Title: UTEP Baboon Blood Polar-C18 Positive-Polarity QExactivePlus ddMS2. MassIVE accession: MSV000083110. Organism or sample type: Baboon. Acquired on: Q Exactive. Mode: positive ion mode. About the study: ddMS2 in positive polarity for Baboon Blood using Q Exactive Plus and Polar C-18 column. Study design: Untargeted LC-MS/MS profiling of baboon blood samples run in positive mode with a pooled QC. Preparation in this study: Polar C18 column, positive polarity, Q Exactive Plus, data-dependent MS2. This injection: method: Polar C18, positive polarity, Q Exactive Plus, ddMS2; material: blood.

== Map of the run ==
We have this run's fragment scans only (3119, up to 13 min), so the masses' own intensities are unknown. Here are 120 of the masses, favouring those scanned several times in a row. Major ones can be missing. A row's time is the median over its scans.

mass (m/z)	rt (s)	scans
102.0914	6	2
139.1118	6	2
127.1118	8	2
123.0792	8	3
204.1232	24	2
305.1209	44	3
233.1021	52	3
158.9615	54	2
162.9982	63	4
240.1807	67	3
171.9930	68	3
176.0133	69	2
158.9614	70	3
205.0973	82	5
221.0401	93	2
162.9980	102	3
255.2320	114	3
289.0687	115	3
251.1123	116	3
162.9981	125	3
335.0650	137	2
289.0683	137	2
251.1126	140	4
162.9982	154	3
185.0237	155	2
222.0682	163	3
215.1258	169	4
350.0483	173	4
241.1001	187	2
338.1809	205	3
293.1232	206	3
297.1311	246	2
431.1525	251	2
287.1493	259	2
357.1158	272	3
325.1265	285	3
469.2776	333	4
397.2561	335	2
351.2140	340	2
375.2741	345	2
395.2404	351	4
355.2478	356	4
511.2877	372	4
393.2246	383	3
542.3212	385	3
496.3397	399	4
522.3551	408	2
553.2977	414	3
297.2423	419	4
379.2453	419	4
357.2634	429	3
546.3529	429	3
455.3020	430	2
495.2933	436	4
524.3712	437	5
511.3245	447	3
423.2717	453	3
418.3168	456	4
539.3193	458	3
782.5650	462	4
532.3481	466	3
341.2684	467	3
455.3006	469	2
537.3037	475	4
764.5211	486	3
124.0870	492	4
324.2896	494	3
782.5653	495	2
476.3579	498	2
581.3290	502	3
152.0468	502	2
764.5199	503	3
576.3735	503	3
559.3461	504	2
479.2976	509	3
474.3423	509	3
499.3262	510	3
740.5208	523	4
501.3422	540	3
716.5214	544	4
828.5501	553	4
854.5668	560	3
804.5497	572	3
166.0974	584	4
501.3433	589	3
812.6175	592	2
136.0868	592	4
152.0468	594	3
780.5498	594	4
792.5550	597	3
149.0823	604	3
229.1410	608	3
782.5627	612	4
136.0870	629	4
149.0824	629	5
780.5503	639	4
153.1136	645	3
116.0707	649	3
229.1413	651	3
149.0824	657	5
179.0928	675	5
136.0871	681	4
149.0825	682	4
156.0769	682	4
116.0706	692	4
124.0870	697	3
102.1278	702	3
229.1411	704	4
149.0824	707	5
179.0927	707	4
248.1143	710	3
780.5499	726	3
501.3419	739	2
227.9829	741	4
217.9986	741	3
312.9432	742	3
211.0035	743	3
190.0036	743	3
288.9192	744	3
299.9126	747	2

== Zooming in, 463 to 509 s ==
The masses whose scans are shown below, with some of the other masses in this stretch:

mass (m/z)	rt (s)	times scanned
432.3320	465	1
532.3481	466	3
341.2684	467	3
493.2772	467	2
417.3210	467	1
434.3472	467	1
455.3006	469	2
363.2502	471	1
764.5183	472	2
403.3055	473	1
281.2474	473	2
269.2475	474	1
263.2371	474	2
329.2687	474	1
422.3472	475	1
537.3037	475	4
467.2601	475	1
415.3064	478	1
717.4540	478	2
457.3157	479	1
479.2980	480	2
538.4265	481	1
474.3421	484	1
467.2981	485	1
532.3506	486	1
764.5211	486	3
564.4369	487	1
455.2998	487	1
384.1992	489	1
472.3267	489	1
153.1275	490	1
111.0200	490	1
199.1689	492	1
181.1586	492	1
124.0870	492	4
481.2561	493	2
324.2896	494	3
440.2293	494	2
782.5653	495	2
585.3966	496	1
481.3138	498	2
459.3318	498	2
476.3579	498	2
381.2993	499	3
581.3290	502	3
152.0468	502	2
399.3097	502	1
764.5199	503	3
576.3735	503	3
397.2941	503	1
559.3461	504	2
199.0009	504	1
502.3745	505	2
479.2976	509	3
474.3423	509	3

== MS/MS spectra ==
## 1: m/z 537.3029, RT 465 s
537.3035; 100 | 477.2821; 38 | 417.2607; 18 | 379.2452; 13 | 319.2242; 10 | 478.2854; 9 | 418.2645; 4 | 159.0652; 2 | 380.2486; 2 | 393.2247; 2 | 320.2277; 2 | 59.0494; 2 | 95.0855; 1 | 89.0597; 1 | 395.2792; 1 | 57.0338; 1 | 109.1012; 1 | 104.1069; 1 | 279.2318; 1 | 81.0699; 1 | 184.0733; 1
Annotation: Likely formula C27H46O9 ([M+Na]+, ion C27H46NaO9+).
Peak assignments: 59.0494 = C3H7O+; 159.0652 = C7H11O4+; 319.2242 = C18H32NaO3+; 379.2452 = C20H36NaO5+; 393.2247 = C20H34NaO6+; 417.2607 = C23H38NaO5+; 477.2821 = C25H42NaO7+ (C2H4O2 lost); 537.3035 = C27H46NaO9+ (precursor)

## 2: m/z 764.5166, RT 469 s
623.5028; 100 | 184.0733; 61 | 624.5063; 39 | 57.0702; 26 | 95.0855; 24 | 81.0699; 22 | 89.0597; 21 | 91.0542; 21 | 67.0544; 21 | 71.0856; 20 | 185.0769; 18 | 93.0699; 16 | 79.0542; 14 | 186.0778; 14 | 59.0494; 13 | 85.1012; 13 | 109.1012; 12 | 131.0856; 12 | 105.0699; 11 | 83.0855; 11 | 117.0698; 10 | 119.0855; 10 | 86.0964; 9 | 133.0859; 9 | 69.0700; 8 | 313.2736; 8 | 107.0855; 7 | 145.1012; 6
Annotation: Low-mass fragments fit 145.1012 C11H13+, 133.0859 C6H13O3+, 131.0856 C10H11+, 119.0855 C9H11+, 117.0698 C9H9+, 109.1012 C8H13+, 107.0855 C8H11+, 105.0699 C8H9+, 95.0855 C7H11+, 93.0699 C7H9+, 91.0542 C7H7+, 89.0597 C4H9O2+, 86.0964 C5H12N+, 85.1012 C6H13+, 83.0855 C6H11+, 81.0699 C6H9+, 79.0542 C6H7+, 71.0856 C5H11+, 69.0700 C5H9+, 67.0544 C5H7+, 59.0494 C3H7O+, 57.0702 C4H9+. No confident formula. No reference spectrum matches.

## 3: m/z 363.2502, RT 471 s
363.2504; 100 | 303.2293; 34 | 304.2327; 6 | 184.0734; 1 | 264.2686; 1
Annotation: Likely formula C20H36O4 ([M+Na]+, ion C20H36NaO4+).
Possible structures for C20H36O4 [M+Na]+ (probability): 12-acetyloxyoctadec-9-enoic acid, CCCCCCC(CC=CCCCCCCCC(=O)O)OC(C)=O (11%); 8-acetyloxyoctadec-9-enoic acid, CCCCCCCCC=CC(CCCCCCC(=O)O)OC(C)=O (7%); CCCCCCC(C)C(C)CC(CC1CCCC(=O)O1)OC(C)=O (in silico) (3%); something else (79%)
Peak assignments: 303.2293 = C18H32NaO2+ (C2H4O2 lost); 363.2504 = C20H36NaO4+ (precursor)

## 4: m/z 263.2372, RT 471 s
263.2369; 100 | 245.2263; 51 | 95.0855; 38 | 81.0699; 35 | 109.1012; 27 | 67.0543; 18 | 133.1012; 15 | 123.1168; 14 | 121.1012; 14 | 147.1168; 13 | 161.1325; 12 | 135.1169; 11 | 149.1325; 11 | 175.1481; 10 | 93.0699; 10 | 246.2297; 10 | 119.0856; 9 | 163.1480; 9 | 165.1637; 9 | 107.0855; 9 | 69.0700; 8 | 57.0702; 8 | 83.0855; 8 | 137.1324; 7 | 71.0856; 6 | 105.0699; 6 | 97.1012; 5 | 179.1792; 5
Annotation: Ion formula C18H31O+; adduct and structure open. Class: Fatty Acyls. May be an in-source fragment.
Peak assignments: 57.0702 = C4H9+; 67.0543 = C5H7+; 69.0700 = C5H9+; 71.0856 = C5H11+; 81.0699 = C6H9+; 83.0855 = C6H11+; 93.0699 = C7H9+; 95.0855 = C7H11+; 97.1012 = C7H13+; 105.0699 = C8H9+; 107.0855 = C8H11+; 109.1012 = C8H13+; 119.0856 = C9H11+; 121.1012 = C9H13+; 123.1168 = C9H15+; 133.1012 = C10H13+; 135.1169 = C10H15+; 137.1324 = C10H17+; 147.1168 = C11H15+; 149.1325 = C11H17+; 161.1325 = C12H17+; 163.1480 = C12H19+; 165.1637 = C12H21+ (C6H10O lost); 175.1481 = C13H19+ (C5H12O lost); 179.1792 = C13H23+ (C5H8O lost); 245.2263 = C18H29+ (H2O lost); 263.2369 = C18H31O+ (precursor)

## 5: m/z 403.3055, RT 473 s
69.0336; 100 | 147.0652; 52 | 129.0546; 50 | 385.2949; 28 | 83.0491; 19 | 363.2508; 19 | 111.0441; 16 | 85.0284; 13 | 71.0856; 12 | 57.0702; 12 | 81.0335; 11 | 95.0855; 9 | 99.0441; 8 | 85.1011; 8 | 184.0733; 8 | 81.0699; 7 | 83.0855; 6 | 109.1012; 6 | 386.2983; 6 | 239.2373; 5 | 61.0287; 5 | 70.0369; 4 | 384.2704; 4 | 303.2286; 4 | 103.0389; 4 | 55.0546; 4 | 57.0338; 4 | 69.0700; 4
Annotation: [M+H]+ of C22H42O6; a weak lead is Span 40, CCCCCCCCCCCCCCCC(=O)OCC(O)C1OCC(O)C1O or something close to it. Class: Fatty Acyls.
Peak assignments: 57.0702 = C4H9+; 61.0287 = C2H5O2+; 69.0336 = C4H5O+; 71.0856 = C5H11+; 81.0335 = C5H5O+; 81.0699 = C6H9+; 83.0491 = C5H7O+; 83.0855 = C6H11+; 85.0284 = C4H5O2+; 85.1011 = C6H13+; 95.0855 = C7H11+; 99.0441 = C5H7O2+; 109.1012 = C8H13+; 111.0441 = C6H7O2+; 129.0546 = C6H9O3+; 147.0652 = C6H11O4+; 239.2373 = C16H31O+; 385.2949 = C22H41O5+ (H2O lost)

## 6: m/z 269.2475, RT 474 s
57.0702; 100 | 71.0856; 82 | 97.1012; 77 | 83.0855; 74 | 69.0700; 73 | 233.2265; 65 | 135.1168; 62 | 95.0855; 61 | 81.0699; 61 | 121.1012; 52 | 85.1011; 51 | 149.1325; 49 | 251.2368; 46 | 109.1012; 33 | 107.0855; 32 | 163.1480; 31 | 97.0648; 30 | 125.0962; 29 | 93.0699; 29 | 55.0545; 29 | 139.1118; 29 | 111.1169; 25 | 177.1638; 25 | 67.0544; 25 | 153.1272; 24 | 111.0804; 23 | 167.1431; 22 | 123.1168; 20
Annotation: Ion formula C17H33O2+; adduct and structure open.
Peak assignments: 55.0545 = C4H7+; 57.0702 = C4H9+; 67.0544 = C5H7+; 69.0700 = C5H9+; 71.0856 = C5H11+; 81.0699 = C6H9+; 83.0855 = C6H11+; 85.1011 = C6H13+; 93.0699 = C7H9+; 95.0855 = C7H11+; 97.0648 = C6H9O+; 97.1012 = C7H13+; 107.0855 = C8H11+; 109.1012 = C8H13+; 111.0804 = C7H11O+; 111.1169 = C8H15+; 121.1012 = C9H13+; 123.1168 = C9H15+; 125.0962 = C8H13O+; 135.1168 = C10H15+; 139.1118 = C9H15O+; 153.1272 = C10H17O+; 167.1431 = C11H19O+; 233.2265 = C17H29+ (2 H2O lost); 251.2368 = C17H31O+ (H2O lost)

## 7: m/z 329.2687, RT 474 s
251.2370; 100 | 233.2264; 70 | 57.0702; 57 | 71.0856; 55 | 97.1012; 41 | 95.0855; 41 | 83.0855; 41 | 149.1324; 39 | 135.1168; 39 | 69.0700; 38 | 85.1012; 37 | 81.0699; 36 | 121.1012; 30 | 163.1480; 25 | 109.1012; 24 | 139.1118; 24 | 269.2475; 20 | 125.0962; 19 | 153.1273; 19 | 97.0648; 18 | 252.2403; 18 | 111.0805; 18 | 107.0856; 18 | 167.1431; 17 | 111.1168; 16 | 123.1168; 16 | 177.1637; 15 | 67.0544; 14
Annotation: Likely formula C19H36O4 ([M+H]+, ion C19H37O4+).
Peak assignments: 57.0702 = C4H9+; 67.0544 = C5H7+; 69.0700 = C5H9+; 71.0856 = C5H11+; 81.0699 = C6H9+; 83.0855 = C6H11+; 85.1012 = C6H13+; 95.0855 = C7H11+; 97.0648 = C6H9O+; 97.1012 = C7H13+; 107.0856 = C8H11+; 109.1012 = C8H13+; 111.0805 = C7H11O+; 111.1168 = C8H15+; 121.1012 = C9H13+; 123.1168 = C9H15+; 125.0962 = C8H13O+; 135.1168 = C10H15+; 139.1118 = C9H15O+; 149.1324 = C11H17+; 153.1273 = C10H17O+; 163.1480 = C12H19+; 167.1431 = C11H19O+; 177.1637 = C13H21+; 233.2264 = C17H29+; 251.2370 = C17H31O+ (C2H6O3 lost); 269.2475 = C17H33O2+ (C2H4O2 lost)

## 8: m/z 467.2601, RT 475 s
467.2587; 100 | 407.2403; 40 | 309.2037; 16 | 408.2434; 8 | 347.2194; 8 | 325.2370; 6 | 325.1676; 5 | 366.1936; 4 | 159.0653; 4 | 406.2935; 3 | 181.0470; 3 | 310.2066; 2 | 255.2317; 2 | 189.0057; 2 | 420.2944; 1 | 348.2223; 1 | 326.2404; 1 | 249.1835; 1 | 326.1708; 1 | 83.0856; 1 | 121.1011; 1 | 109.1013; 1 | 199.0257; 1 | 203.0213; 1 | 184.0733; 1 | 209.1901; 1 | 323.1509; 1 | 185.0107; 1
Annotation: Mass differences fit C2H4O2 to 407.2403. Low-mass fragments fit 159.0653 C7H11O4+. No confident formula. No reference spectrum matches.

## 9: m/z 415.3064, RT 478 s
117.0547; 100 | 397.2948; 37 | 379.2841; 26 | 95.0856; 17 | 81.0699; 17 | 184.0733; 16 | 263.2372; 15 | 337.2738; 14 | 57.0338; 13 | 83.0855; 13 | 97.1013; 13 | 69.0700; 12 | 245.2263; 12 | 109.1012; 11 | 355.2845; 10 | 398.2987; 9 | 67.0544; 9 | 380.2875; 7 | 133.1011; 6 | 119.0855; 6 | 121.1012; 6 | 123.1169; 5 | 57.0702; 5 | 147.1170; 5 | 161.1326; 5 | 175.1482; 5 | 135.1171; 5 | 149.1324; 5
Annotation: Tentative composition C23H43O6+.
Peak assignments: 57.0338 = C3H5O+; 57.0702 = C4H9+; 67.0544 = C5H7+; 69.0700 = C5H9+; 81.0699 = C6H9+; 83.0855 = C6H11+; 95.0856 = C7H11+; 97.1013 = C7H13+; 109.1012 = C8H13+; 117.0547 = C5H9O3+; 119.0855 = C9H11+; 121.1012 = C9H13+; 123.1169 = C9H15+; 133.1011 = C10H13+; 135.1171 = C10H15+; 147.1170 = C11H15+; 149.1324 = C11H17+; 161.1326 = C12H17+; 175.1482 = C13H19+; 263.2372 = C18H31O+; 337.2738 = C21H37O3+ (C2H6O3 lost); 355.2845 = C21H39O4+ (C2H4O2 lost); 379.2841 = C23H39O4+ (2 H2O lost); 397.2948 = C23H41O5+ (H2O lost)

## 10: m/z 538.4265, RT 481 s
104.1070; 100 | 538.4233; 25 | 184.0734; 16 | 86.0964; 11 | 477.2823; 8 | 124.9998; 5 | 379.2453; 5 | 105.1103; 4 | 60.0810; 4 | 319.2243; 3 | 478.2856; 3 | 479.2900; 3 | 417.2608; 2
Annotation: Low-mass fragments fit 104.1070 C5H14NO+, 86.0964 C5H12N+. No confident formula. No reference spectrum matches.

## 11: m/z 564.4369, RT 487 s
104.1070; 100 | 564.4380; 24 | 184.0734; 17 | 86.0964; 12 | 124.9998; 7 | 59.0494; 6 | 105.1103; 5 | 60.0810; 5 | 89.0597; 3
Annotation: Likely formula C30H62NO6P ([M+H]+, ion C30H63NO6P+).
Peak assignments: 59.0494 = C3H7O+; 60.0810 = C3H10N+; 86.0964 = C5H12N+; 104.1070 = C5H14NO+; 124.9998 = C2H6O4P+; 184.0734 = C5H15NO4P+; 564.4380 = C30H63NO6P+ (precursor)

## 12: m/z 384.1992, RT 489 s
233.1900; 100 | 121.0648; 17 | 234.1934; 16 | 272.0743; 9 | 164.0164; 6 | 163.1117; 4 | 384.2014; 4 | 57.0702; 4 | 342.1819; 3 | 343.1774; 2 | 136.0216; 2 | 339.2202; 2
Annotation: Tentative composition C23H30NO2S+. Class: Benzothiazoles.
Peak assignments: 121.0648 = C8H9O+; 163.1117 = C11H15O+; 164.0164 = C8H6NOS+; 233.1900 = C16H25O+; 272.0743 = C15H14NO2S+; 384.2014 = C23H30NO2S+ (precursor)

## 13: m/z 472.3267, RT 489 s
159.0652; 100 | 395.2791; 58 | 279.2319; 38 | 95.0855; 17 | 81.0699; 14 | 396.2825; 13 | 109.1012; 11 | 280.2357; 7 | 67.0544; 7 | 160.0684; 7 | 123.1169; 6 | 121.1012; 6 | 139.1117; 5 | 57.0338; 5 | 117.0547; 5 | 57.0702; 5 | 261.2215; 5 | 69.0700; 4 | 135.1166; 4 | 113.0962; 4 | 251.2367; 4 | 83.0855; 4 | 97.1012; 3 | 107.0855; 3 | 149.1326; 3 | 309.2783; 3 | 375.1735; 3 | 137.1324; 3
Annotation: Tentative composition C25H46NO7+. Another ion of the same compound would help confirm this.
Peak assignments: 57.0338 = C3H5O+; 57.0702 = C4H9+; 67.0544 = C5H7+; 69.0700 = C5H9+; 81.0699 = C6H9+; 95.0855 = C7H11+; 109.1012 = C8H13+; 117.0547 = C5H9O3+; 121.1012 = C9H13+; 123.1169 = C9H15+; 135.1166 = C10H15+; 139.1117 = C9H15O+; 159.0652 = C7H11O4+; 261.2215 = C18H29O+; 279.2319 = C18H31O2+; 395.2791 = C23H39O5+ (C2H7NO2 lost)

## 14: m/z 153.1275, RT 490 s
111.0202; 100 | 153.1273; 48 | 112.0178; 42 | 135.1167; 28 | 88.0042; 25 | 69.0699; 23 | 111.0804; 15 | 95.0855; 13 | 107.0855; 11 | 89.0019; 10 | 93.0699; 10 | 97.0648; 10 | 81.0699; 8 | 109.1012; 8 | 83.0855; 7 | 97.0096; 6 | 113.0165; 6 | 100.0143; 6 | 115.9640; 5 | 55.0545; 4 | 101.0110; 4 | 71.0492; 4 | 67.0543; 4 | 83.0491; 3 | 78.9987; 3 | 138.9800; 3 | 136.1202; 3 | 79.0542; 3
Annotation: Tentative composition C10H17O+. Much of the strong signal is not assigned to this ion.

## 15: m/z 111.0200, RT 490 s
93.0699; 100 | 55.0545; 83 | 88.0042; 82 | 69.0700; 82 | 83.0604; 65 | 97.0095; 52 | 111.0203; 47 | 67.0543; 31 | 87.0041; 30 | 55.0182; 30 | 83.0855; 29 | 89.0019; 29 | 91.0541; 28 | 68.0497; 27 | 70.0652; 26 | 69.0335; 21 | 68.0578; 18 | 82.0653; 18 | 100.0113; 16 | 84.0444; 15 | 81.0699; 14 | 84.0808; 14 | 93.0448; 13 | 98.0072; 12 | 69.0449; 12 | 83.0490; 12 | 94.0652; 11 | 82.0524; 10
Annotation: Low-mass fragments fit 55.0182 C3H3O+. No confident formula. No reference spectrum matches.

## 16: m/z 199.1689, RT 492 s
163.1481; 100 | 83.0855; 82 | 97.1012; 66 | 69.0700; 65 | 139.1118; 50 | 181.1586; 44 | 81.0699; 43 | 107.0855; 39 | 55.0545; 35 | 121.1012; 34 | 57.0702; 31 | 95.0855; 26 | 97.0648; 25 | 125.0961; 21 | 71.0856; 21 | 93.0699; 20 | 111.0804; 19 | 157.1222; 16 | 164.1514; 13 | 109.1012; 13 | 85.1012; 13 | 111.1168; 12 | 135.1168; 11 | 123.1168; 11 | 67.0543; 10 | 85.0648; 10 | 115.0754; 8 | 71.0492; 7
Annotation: [M+H]+ of C12H22O2; best candidate, uncertain: 5-Dodecanolide, CCCCCCCC1CCCC(=O)O1. Class: Lactones.
Possible structures for C12H22O2 [M+H]+ (probability): 5-Dodecanolide, CCCCCCCC1CCCC(=O)O1 (68%); gamma-Dodecalactone, CCCCCCCCC1CCC(=O)O1 (5%); 7-Hexyloxepan-2-one, CCCCCCC1CCCCC(=O)O1 (5%); something else (22%)
Peak assignments: 55.0545 = C4H7+; 57.0702 = C4H9+; 67.0543 = C5H7+; 69.0700 = C5H9+; 71.0492 = C4H7O+; 71.0856 = C5H11+; 81.0699 = C6H9+; 83.0855 = C6H11+; 85.0648 = C5H9O+; 85.1012 = C6H13+; 93.0699 = C7H9+; 95.0855 = C7H11+; 97.0648 = C6H9O+; 97.1012 = C7H13+; 107.0855 = C8H11+; 109.1012 = C8H13+ (C4H10O2 lost); 111.0804 = C7H11O+ (C5H12O lost); 111.1168 = C8H15+ (C4H8O2 lost); 115.0754 = C6H11O2+ (C6H12 lost); 121.1012 = C9H13+; 123.1168 = C9H15+ (C3H8O2 lost); 125.0961 = C8H13O+ (C4H10O lost); 135.1168 = C10H15+; 139.1118 = C9H15O+ (C3H8O lost); 157.1222 = C9H17O2+ (C3H6 lost); 163.1481 = C12H19+ (2 H2O lost); 181.1586 = C12H21O+ (H2O lost)

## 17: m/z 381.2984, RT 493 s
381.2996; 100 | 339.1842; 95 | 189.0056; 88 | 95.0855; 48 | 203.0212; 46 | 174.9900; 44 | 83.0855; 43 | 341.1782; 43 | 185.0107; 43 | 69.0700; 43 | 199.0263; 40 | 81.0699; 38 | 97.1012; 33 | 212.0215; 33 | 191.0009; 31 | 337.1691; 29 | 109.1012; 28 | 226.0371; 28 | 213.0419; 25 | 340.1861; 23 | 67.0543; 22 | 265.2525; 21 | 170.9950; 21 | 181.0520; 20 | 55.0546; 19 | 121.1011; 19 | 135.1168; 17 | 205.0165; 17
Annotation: Tentative composition C23H41O4+. A better scan would help confirm this. Much of the strong signal is not assigned to this ion.

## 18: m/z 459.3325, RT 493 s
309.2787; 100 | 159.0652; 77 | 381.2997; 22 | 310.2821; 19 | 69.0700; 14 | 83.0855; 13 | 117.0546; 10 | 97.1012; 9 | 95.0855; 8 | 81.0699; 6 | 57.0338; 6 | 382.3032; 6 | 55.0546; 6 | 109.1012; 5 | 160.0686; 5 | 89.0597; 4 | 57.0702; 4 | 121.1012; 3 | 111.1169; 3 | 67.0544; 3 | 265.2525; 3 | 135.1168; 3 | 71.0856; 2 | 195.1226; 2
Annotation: Tentative composition C25H47O7+.
Peak assignments: 55.0546 = C4H7+; 57.0338 = C3H5O+; 69.0700 = C5H9+; 81.0699 = C6H9+; 83.0855 = C6H11+; 95.0855 = C7H11+; 97.1012 = C7H13+; 109.1012 = C8H13+; 117.0546 = C5H9O3+; 159.0652 = C7H11O4+; 309.2787 = C20H37O2+; 381.2997 = C23H41O4+ (C2H6O3 lost)

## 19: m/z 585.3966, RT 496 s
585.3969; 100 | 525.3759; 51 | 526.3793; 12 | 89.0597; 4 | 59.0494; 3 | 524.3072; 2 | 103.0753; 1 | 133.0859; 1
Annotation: Tentative composition C30H58NaO9+. This spectrum alone may not be enough to confirm it.
Possible structures for C30H58O9 [M+Na]+ (probability): CCCCCCCCCCCCCCCCCC(=O)OCCOCCOCCOCCOCCOCC(=O)O (41%); something else (59%)
Peak assignments: 59.0494 = C3H7O+; 89.0597 = C4H9O2+; 525.3759 = C28H54NaO7+ (C2H4O2 lost); 585.3969 = C30H58NaO9+ (precursor)

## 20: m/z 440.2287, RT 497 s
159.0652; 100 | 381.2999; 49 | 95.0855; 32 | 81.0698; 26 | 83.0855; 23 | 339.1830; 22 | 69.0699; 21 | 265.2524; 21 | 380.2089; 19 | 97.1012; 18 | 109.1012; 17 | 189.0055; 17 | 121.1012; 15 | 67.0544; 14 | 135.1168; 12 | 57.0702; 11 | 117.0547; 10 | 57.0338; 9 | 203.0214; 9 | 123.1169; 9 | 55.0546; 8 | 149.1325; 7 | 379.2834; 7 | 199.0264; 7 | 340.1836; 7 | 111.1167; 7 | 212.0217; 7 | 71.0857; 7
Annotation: Mass differences fit C2H4O2 to 380.2089. Low-mass fragments fit 149.1325 C11H17+, 135.1168 C10H15+, 123.1169 C9H15+, 121.1012 C9H13+, 117.0547 C5H9O3+, 111.1167 C8H15+, 109.1012 C8H13+, 97.1012 C7H13+, 95.0855 C7H11+, 83.0855 C6H11+, 81.0698 C6H9+, 71.0857 C5H11+, 69.0699 C5H9+, 67.0544 C5H7+, 57.0702 C4H9+, 57.0338 C3H5O+, 55.0546 C4H7+. No confident formula. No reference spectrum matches.

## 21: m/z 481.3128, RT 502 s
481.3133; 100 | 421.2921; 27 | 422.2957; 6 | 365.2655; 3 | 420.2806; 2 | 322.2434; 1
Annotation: [M+Na]+ of C25H46O7; a weak lead is CCCCCCCCCCCCCCCC(CC(=O)OC(CO)COC(C)=O)OC(C)=O or something close to it.
Possible structures for C25H46O7 [M+Na]+ (probability): CCCCCCCCCCCCCCCC(CC(=O)OC(CO)COC(C)=O)OC(C)=O (16%); something else (84%)
Peak assignments: 365.2655 = C20H38NaO4+; 421.2921 = C23H42NaO5+ (C2H4O2 lost); 481.3133 = C25H46NaO7+ (precursor)

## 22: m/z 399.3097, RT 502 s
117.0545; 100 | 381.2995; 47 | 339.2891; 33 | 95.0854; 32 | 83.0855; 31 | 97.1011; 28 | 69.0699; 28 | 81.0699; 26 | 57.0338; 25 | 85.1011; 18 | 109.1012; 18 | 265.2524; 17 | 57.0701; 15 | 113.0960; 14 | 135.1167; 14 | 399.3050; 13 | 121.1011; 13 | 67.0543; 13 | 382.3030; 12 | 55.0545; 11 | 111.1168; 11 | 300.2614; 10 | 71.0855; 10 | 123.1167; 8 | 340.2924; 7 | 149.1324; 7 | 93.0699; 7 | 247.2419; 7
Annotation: Tentative composition C23H43O5+.
Peak assignments: 55.0545 = C4H7+; 57.0338 = C3H5O+; 57.0701 = C4H9+; 67.0543 = C5H7+; 69.0699 = C5H9+; 71.0855 = C5H11+; 81.0699 = C6H9+; 83.0855 = C6H11+; 85.1011 = C6H13+; 93.0699 = C7H9+; 95.0854 = C7H11+; 97.1011 = C7H13+; 109.1012 = C8H13+; 111.1168 = C8H15+; 113.0960 = C7H13O+; 117.0545 = C5H9O3+; 121.1011 = C9H13+; 123.1167 = C9H15+; 135.1167 = C10H15+; 149.1324 = C11H17+; 247.2419 = C18H31+; 265.2524 = C18H33O+; 339.2891 = C21H39O3+ (C2H4O2 lost); 381.2995 = C23H41O4+ (H2O lost)

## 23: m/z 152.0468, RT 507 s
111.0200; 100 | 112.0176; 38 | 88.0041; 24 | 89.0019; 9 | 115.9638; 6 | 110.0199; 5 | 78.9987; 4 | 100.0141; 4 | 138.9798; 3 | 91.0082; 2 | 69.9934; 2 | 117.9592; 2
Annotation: Tentative formulas, best first: C9H7NNa+, score 0.08. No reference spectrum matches.

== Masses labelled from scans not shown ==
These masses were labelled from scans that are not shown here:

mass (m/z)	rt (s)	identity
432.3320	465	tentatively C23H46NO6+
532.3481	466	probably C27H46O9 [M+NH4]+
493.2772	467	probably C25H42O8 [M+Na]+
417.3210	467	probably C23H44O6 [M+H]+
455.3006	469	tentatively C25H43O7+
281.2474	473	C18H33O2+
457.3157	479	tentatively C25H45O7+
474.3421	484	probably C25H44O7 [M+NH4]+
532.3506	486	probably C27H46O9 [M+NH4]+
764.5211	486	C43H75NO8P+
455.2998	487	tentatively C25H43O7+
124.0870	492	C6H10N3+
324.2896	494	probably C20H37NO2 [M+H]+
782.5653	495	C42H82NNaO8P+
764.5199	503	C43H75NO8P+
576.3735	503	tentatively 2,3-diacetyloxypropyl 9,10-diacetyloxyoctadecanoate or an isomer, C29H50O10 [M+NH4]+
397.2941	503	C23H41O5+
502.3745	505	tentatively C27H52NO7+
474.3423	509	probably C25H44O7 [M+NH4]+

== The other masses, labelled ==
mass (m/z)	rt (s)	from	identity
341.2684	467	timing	probably [M+H]+ of the molecule that gives 363.2502 (C20H36O4)
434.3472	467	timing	probably [M+NH4]+ of the molecule that gives 417.3210 (C23H44O6)
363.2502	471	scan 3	probably C20H36O4 [M+Na]+
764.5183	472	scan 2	unknown
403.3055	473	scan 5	tentatively Span 40 or an isomer, C22H42O6 [M+H]+, usually a lab contaminant
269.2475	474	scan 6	C17H33O2+
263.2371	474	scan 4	C18H31O+
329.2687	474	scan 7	probably C19H36O4 [M+H]+
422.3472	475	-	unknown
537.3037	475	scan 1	probably C27H46O9 [M+Na]+
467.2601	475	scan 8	unknown
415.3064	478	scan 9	tentatively C23H43O6+
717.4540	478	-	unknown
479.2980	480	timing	probably [M+Na]+ of the molecule that gives 474.3421 (C25H44O7)
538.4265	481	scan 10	unknown
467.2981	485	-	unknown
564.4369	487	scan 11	probably C30H62NO6P [M+H]+
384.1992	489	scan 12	tentatively C23H30NO2S+
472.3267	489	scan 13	tentatively C25H46NO7+
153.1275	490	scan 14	tentatively C10H17O+ (the spectrum may be mixed)
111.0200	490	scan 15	unknown
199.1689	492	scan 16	tentatively 5-Dodecanolide, C12H22O2 [M+H]+
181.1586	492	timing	probably [M+H-H2O]+ of the molecule that gives 199.1689 (tentatively 5-Dodecanolide)
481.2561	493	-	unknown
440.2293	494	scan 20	unknown
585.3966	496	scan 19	tentatively C30H58NaO9+
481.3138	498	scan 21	tentatively CCCCCCCCCCCCCCCC(CC(=O)OC(CO)COC(C)=O)OC(C)=O or an isomer, C25H46O7 [M+Na]+
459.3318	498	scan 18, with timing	probably [M+H]+ of the molecule that gives 481.3138 (C25H46O7)
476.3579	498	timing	probably [M+NH4]+ of the molecule that gives 481.3138 (C25H46O7)
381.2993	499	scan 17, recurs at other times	tentatively C23H41O4+ (the spectrum may be mixed) (perhaps background, or a peak's tail)
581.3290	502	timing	probably [M+Na]+ of the molecule that gives 576.3735 (C29H50O10)
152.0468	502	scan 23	unknown
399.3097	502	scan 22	tentatively C23H43O5+
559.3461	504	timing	probably [M+H]+ of the molecule that gives 576.3735 (C29H50O10)
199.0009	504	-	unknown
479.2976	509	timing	probably [M+Na]+ of the molecule that gives 474.3423 (C25H44O7)

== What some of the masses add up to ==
- At 467 s, 2 masses probably come from one molecule, C23H44O6: 417.3210 [M+H]+ and 434.3472 [M+NH4]+.
- At 471 s, 2 masses probably come from one molecule, C20H36O4: 363.2502 [M+Na]+ and 341.2684 [M+H]+.
- At 484 s, 2 masses probably come from one molecule, C25H44O7: 474.3421 [M+NH4]+ and 479.2980 [M+Na]+.
- At 492 s, 2 masses probably come from one molecule, tentatively 5-Dodecanolide (C12H22O2): 199.1689 [M+H]+ and 181.1586 [M+H-H2O]+.
- At 498 s, 3 masses probably come from one molecule, tentatively CCCCCCCCCCCCCCCC(CC(=O)OC(CO)COC(C)=O)OC(C)=O or an isomer (C25H46O7): 481.3138 [M+Na]+, 459.3318 [M+H]+ and 476.3579 [M+NH4]+.
- At 503 s, 3 masses probably come from one molecule, tentatively 2,3-diacetyloxypropyl 9,10-diacetyloxyoctadecanoate or an isomer (C29H50O10): 576.3735 [M+NH4]+, 559.3461 [M+H]+ and 581.3290 [M+Na]+.
- At 509 s, 2 masses probably come from one molecule, C25H44O7: 474.3423 [M+NH4]+ and 479.2976 [M+Na]+.